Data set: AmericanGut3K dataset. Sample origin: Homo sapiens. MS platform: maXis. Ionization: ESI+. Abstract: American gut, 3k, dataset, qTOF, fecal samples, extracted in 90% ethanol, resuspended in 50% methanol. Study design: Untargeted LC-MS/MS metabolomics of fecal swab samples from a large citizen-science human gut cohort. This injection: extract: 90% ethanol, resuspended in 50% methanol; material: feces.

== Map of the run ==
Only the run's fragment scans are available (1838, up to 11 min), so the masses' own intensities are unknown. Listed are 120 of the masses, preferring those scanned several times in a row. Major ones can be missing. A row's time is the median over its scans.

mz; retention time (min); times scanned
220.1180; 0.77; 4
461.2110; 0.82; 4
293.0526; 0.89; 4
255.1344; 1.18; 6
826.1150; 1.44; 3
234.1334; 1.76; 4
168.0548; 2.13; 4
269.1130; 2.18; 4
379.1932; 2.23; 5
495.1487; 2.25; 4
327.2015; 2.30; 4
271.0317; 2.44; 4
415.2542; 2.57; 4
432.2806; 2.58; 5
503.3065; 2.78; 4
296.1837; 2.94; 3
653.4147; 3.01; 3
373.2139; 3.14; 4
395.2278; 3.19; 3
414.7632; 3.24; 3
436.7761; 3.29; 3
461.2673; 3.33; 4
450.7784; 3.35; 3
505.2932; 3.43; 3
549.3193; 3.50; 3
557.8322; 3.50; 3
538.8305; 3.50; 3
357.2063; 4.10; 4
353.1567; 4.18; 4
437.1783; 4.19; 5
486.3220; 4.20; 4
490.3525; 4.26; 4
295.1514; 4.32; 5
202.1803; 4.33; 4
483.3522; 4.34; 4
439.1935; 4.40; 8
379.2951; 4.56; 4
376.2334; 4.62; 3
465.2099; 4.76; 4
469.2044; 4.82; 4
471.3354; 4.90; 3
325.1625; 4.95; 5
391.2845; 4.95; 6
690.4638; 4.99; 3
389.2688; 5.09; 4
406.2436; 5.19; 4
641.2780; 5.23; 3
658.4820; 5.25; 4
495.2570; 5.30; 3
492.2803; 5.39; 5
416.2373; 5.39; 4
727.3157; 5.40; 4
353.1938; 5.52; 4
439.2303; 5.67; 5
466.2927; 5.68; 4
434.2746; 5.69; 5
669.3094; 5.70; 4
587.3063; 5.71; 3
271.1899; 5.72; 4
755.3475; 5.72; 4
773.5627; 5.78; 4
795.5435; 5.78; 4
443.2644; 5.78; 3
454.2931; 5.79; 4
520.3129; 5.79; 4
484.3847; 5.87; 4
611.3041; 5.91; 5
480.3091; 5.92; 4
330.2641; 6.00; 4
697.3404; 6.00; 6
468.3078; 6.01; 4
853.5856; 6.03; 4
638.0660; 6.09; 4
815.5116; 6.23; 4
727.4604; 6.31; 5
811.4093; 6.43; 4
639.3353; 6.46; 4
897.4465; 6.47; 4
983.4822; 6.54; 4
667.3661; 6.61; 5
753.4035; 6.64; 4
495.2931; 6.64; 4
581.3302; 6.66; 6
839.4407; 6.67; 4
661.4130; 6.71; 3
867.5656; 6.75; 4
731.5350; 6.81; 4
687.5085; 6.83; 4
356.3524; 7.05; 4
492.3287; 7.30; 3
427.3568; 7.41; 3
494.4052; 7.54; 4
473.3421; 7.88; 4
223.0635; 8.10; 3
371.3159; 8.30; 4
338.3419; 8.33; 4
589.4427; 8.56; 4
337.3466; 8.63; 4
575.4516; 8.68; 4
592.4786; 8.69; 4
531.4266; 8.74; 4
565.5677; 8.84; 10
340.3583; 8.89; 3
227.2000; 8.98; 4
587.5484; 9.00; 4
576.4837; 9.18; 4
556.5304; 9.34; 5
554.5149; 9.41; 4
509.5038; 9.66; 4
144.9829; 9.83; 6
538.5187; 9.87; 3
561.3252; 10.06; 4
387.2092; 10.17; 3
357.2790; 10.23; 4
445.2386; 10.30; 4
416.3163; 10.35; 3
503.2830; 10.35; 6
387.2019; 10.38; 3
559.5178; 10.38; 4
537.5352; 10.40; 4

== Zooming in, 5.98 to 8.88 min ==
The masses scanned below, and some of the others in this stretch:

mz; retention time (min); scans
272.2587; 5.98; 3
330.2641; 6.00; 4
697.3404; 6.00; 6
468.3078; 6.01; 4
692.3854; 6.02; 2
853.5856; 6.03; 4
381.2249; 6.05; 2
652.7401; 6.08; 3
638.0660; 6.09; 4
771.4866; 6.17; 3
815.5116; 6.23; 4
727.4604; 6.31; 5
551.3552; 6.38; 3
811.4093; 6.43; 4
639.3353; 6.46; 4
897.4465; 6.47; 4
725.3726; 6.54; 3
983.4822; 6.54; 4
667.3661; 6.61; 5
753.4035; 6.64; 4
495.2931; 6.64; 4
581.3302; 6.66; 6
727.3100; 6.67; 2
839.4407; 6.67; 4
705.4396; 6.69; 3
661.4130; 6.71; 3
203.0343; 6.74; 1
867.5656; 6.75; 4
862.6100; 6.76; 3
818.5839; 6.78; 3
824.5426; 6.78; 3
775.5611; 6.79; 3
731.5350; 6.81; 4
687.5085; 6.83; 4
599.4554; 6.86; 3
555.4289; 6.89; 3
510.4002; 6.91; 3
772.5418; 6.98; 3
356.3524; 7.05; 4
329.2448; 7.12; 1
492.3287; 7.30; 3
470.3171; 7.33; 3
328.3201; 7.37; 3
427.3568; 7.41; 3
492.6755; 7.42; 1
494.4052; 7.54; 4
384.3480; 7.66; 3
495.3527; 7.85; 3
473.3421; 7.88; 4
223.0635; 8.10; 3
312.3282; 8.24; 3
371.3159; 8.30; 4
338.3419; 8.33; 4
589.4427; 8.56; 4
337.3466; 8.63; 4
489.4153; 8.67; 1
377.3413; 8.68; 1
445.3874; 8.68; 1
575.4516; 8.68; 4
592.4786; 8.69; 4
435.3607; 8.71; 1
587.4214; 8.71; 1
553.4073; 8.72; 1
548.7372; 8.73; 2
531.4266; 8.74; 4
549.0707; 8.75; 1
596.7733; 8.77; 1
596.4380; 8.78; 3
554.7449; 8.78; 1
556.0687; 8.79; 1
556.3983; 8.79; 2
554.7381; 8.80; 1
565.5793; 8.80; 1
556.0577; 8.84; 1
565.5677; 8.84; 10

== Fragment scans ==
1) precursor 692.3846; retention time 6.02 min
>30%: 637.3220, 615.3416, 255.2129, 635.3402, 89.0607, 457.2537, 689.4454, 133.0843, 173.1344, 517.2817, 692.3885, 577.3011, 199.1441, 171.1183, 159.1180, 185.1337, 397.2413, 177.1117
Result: Tentative composition C33H58NO14+. A better scan would help confirm this.

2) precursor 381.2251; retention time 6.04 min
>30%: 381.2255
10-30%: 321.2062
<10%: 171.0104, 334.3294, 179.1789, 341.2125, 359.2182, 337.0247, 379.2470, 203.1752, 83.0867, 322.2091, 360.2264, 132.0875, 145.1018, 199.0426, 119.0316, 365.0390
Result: Tentative composition C19H34NaO6+. A better scan would help confirm this.

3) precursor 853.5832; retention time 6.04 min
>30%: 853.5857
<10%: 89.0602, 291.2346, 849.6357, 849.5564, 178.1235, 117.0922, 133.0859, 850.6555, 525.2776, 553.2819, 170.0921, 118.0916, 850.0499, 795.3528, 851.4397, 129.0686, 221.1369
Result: Tentative composition C42H86NaO15+. This ion alone may not settle the call.

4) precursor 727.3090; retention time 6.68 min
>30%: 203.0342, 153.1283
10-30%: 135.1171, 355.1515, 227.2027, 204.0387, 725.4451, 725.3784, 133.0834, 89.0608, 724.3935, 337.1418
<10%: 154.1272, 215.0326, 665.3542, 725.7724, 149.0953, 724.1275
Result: [M+H]+ of C42H46O11; a weak lead is Paradisin A, CC(=CCOc1c2ccoc2cc2oc(=O)ccc12)CCC(OC(C)(C)C(O)CCC(C)=CCOc1c2ccoc2cc2oc(=O)ccc12)C(C)(C)O or something close to it. A better scan would help confirm this. (p = 0.51).
Fragment ions: 135.1171 C10H15+; 149.0953 C10H13O+; 153.1283 C10H17O+; 203.0342 C11H7O4+; 215.0326 C12H7O4+; 337.1418 C21H21O4+
Possible structures for C42H46O11 [M+H]+ (probability): Paradisin A, CC(=CCOc1c2ccoc2cc2oc(=O)ccc12)CCC(OC(C)(C)C(O)CCC(C)=CCOc1c2ccoc2cc2oc(=O)ccc12)C(C)(C)O: 0.29; CC(=CCOc1c2c(cc3occc13)OC1(C=C2)OC(CCC(C)=CCOc2c3ccoc3cc3oc(=O)ccc23)C(C)(C)O1)CCC(O)C(C)(C)O: 0.12; none of these: 0.59

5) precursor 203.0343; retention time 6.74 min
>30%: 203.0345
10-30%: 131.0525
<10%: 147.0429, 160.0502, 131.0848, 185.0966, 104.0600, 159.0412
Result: Composition C11H7O4+; not identified further.

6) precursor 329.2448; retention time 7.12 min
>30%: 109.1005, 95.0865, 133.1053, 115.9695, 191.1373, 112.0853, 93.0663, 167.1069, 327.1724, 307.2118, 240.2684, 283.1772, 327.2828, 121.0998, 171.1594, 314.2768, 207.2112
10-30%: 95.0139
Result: Fragments with one fitting formula: 171.1594 C8H19N4+, 109.1005 C8H13+, 95.0865 C7H11+. No confident formula. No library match.

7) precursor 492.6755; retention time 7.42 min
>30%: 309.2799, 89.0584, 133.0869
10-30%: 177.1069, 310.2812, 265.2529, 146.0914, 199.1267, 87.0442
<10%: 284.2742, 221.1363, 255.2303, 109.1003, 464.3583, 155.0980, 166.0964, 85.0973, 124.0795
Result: Fragments with one fitting formula: 87.0442 C4H7O2+. No confident formula. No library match.

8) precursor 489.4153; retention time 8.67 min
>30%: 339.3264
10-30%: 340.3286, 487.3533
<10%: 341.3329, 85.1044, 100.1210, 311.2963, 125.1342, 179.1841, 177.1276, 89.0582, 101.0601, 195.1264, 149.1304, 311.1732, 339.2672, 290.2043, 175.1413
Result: Tentative composition C28H57O6+. (p = 0.60).
Fragment ions: 101.0601 C5H9O2+; 177.1276 C12H17O+; 311.2963 C20H39O2+ (loss of C8H18O4); 339.3264 C22H43O2+ (loss of C6H14O4)
Possible structures for C28H56O6 [M+H]+ (probability): CCCCCCCCC=CCCCCCCCCOCCOCCOCCOCCOCCO: 0.14; none of these: 0.86

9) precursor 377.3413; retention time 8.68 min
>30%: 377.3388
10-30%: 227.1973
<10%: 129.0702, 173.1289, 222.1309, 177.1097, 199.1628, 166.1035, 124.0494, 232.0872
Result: Tentative composition C25H45O2+. A better scan would help confirm this.

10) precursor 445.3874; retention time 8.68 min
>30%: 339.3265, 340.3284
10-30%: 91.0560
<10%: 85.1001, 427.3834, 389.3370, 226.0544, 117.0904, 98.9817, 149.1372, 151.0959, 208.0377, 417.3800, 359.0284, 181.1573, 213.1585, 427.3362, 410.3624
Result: Tentative composition C26H53O5+. (p = 0.58).
Fragment ions: 117.0904 C6H13O2+; 151.0959 C6H15O4+; 339.3265 C22H43O2+ (loss of C4H10O3)
Possible structures for C26H52O5 [M+H]+ (probability): 2-[2-(2-hydroxyethoxy)ethoxy]ethyl icosanoate, CCCCCCCCCCCCCCCCCCCC(=O)OCCOCCOCCO: 0.38; 2-[2-(2-hydroxyethoxy)ethoxy]ethyl 2,2-dihexyloctanoate, CCCCCCC(CCCCCC)(CCCCCC)C(=O)OCCOCCOCCO: 0.06; none of these: 0.56

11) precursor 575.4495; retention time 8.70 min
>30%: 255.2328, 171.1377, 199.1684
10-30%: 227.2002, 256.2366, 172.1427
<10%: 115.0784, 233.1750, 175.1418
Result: Tentative composition C32H63O8+. (p = 0.64).
Fragment ions: 171.1377 C10H19O2+; 199.1684 C12H23O2+; 227.2002 C14H27O2+; 233.1750 C12H25O4+; 255.2328 C16H31O2+
Possible structures for C32H62O8 [M+H]+ (probability): CCCCCCCCCCCCCC(=O)OCCOCCOCCOCCOCCOC(=O)CCCCCCC (in silico): 0.16; none of these: 0.84

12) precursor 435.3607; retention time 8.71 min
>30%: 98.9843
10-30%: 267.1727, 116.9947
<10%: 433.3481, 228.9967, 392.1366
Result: Tentatively Tris(2-ethylhexyl)phosphate, CCCCC(CC)COP(=O)(OCC(CC)CCCC)OCC(CC)CCCC (C24H51O4P, [M+H]+). (p = 0.53). Likely class: Organic phosphoric acids and derivatives. A better scan would help confirm this.
Fragment ions: 98.9843 H4O4P+; 267.1727 C12H28O4P+ (loss of C12H24)
Possible structures for C24H51O4P [M+H]+ (probability): Tris(2-ethylhexyl)phosphate, CCCCC(CC)COP(=O)(OCC(CC)CCCC)OCC(CC)CCCC: 0.53; trioctyl phosphate, CCCCCCCCOP(=O)(OCCCCCCCC)OCCCCCCCC: 0.06; none of these: 0.41

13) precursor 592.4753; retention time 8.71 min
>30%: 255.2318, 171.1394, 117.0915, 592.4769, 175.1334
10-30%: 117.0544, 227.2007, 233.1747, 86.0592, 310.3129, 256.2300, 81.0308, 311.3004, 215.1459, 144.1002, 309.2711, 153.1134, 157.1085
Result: Tentative composition C32H66NO8+. A better scan would help confirm this. (p = 0.75).
Fragment ions: 117.0544 C5H9O3+; 117.0915 C6H13O2+; 175.1334 C9H19O3+; 227.2007 C14H27O2+; 233.1747 C12H25O4+; 255.2318 C16H31O2+; 592.4769 precursor

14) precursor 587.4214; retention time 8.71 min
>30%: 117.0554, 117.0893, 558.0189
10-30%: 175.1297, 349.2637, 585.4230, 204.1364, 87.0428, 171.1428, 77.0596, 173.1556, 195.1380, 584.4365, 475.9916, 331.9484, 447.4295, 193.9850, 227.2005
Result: Fragments with one fitting formula: 117.0554 C5H9O3+, 77.0596 C3H9O2+. No confident formula. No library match.

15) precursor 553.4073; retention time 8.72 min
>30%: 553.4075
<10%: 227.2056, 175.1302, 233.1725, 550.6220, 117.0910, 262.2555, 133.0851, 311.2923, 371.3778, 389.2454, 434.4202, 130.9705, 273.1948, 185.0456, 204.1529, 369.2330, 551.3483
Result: Tentative composition C30H58NaO7+. This ion alone may not settle the call.

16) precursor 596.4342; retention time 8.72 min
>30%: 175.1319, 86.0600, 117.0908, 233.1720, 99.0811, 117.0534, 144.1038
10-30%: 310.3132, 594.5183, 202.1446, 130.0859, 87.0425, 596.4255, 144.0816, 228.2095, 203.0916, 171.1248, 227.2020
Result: Fragments with one fitting formula: 144.0816 C10H10N+, 99.0811 C6H11O+, 86.0600 C4H8NO+. No confident formula. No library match.

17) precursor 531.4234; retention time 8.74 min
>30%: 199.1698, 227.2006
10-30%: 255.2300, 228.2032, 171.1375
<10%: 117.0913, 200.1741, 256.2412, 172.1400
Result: Tentative composition C30H59O7+. (p = 0.59).
Fragment ions: 117.0913 C6H13O2+; 171.1375 C10H19O2+; 199.1698 C12H23O2+; 227.2006 C14H27O2+
Possible structures for C30H58O7 [M+H]+ (probability): CCCCCCCCCCCC(=O)OCCOCCOCCOCCOC(=O)CCCCCCCCC: 0.48; none of these: 0.52

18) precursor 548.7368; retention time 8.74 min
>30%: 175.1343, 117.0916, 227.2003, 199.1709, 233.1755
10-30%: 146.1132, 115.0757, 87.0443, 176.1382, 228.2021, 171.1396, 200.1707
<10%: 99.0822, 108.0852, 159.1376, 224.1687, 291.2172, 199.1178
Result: Fragments with one fitting formula: 117.0916 C6H13O2+, 115.0757 C6H11O2+, 87.0443 C4H7O2+. No confident formula. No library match.

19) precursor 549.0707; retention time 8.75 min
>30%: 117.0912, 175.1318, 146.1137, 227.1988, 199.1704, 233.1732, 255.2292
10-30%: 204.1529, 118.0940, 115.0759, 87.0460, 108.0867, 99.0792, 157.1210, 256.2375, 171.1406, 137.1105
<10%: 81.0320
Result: Fragments with one fitting formula: 115.0759 C6H11O2+. No confident formula. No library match.

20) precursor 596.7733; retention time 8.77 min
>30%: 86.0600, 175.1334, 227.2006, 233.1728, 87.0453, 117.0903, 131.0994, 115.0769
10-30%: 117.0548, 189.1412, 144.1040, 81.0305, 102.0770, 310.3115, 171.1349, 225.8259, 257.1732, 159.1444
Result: Fragments with one fitting formula: 117.0548 C5H9O3+, 86.0600 C4H8NO+. No confident formula. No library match.

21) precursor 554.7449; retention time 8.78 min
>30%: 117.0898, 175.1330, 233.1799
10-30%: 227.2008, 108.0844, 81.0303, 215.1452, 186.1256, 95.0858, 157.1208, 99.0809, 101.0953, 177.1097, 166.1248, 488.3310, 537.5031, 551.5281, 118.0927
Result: Fragments with one fitting formula: 99.0809 C6H11O+, 95.0858 C7H11+. No confident formula. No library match.

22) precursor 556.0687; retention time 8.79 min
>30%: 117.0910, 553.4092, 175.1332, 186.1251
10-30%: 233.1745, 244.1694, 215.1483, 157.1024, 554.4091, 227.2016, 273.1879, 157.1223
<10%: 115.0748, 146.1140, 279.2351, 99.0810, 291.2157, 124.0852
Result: Fragments with one fitting formula: 99.0810 C6H11O+. No confident formula. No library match.

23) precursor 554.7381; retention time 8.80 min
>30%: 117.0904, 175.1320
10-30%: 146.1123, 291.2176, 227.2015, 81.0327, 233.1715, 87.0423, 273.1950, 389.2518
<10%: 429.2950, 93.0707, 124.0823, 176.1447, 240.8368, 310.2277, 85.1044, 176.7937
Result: Fragments with one fitting formula: 93.0707 C7H9+. No confident formula. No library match.

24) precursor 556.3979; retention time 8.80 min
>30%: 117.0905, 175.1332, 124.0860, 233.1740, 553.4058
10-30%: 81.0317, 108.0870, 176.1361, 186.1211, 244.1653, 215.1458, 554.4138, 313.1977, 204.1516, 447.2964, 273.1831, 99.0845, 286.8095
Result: Tentative composition C34H54NO5+. A better scan would help confirm this.

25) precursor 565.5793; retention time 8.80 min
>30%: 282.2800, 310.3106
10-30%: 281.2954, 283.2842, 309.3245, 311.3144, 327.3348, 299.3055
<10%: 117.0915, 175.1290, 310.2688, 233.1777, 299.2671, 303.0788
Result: Fragments with one fitting formula: 117.0915 C6H13O2+. Tentative formulas, best first: C35H73N4O+ 0.10. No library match.

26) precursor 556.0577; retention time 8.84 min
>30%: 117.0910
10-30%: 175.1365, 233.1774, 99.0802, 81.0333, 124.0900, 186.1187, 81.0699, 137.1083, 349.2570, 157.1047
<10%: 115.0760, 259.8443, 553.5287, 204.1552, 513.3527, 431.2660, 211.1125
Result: Fragments with one fitting formula: 137.1083 C8H13N2+, 115.0760 C6H11O2+, 81.0699 C6H9+. No confident formula. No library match.

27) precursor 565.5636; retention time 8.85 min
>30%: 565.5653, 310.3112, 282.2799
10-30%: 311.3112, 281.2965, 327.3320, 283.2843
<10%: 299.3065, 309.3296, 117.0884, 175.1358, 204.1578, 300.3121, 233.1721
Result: [M+H]+ of C36H72N2O2; probably N-[2-(hexadecanoylamino)ethyl]octadecanamide, CCCCCCCCCCCCCCCCCC(=O)NCCNC(=O)CCCCCCCCCCCCCCC or a near isomer. (p = 0.71).
Fragment ions: 281.2965 C18H37N2+; 282.2799 C18H36NO+; 299.3065 C18H39N2O+; 310.3112 C20H40NO+; 565.5653 precursor

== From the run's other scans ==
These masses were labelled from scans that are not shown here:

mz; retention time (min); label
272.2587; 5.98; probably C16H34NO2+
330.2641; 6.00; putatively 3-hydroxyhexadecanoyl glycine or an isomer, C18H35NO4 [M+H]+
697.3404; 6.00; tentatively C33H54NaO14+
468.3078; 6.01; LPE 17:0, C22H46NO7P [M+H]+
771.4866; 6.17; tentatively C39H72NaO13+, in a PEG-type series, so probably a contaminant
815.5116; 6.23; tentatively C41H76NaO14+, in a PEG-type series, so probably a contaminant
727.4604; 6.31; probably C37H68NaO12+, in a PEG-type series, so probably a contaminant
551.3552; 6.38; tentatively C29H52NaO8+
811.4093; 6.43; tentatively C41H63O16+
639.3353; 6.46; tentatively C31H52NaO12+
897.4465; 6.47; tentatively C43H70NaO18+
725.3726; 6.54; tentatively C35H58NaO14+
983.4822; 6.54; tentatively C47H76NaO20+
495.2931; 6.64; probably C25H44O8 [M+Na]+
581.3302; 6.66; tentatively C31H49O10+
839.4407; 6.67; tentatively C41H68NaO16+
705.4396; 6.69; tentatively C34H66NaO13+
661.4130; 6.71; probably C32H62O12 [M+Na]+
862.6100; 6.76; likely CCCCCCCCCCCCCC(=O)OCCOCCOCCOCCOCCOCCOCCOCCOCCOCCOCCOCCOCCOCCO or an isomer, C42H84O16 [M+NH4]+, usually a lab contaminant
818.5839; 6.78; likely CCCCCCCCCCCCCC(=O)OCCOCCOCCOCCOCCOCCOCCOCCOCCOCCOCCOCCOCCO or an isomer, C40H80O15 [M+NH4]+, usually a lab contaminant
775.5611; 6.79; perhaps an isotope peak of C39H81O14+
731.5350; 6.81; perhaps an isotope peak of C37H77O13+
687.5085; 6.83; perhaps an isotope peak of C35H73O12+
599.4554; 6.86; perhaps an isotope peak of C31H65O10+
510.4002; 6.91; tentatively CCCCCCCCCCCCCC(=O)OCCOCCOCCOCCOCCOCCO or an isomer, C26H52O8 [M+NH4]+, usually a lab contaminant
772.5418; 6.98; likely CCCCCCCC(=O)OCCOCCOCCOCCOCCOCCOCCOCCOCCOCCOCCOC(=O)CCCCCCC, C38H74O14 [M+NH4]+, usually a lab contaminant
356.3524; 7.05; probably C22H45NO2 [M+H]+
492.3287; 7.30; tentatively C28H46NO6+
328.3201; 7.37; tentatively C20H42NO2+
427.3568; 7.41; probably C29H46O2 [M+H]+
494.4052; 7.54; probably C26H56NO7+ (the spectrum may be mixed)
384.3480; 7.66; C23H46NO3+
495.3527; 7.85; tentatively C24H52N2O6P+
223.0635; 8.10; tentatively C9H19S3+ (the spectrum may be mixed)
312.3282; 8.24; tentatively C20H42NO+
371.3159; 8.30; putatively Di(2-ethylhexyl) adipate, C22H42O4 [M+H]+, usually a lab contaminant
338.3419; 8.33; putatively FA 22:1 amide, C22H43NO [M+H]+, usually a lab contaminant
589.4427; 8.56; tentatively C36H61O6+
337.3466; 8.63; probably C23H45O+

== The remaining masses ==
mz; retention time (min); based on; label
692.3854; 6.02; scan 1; tentatively C33H58NO14+
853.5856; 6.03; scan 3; tentatively C42H86NaO15+
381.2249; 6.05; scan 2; tentatively C19H34NaO6+
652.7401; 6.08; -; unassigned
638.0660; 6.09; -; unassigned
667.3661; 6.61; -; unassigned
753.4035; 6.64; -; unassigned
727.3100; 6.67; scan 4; tentatively Paradisin A or an isomer, C42H46O11 [M+H]+
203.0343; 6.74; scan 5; probably C11H7O4+
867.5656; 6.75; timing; probably [M+Na]+ of the molecule that gives 862.6100 (C42H84O16), usually a lab contaminant
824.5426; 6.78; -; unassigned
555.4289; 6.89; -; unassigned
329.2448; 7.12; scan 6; unassigned
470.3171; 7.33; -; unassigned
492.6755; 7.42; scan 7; unassigned
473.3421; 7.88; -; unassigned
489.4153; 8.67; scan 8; tentatively C28H57O6+
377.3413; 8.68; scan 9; tentatively C25H45O2+
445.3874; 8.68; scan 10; tentatively C26H53O5+
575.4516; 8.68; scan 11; tentatively C32H63O8+
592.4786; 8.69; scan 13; tentatively C32H66NO8+
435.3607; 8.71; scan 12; tentatively Tris(2-ethylhexyl)phosphate, C24H51O4P [M+H]+, usually a lab contaminant
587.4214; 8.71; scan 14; unassigned
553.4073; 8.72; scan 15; tentatively C30H58NaO7+
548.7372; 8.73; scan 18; unassigned
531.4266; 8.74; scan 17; tentatively C30H59O7+
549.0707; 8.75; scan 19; unassigned
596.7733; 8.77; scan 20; unassigned
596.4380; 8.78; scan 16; unassigned
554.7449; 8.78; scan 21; unassigned
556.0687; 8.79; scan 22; unassigned
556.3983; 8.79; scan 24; tentatively C34H54NO5+
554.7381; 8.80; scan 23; unassigned
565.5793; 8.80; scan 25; unassigned
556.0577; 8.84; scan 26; unassigned
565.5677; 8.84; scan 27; likely N-[2-(hexadecanoylamino)ethyl]octadecanamide or an isomer, C36H72N2O2 [M+H]+, usually a lab contaminant

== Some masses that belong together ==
- At 6.76 min, 2 masses probably come from one molecule, likely CCCCCCCCCCCCCC(=O)OCCOCCOCCOCCOCCOCCOCCOCCOCCOCCOCCOCCOCCOCCO or an isomer (C42H84O16), usually a lab contaminant: 862.6100 [M+NH4]+ and 867.5656 [M+Na]+.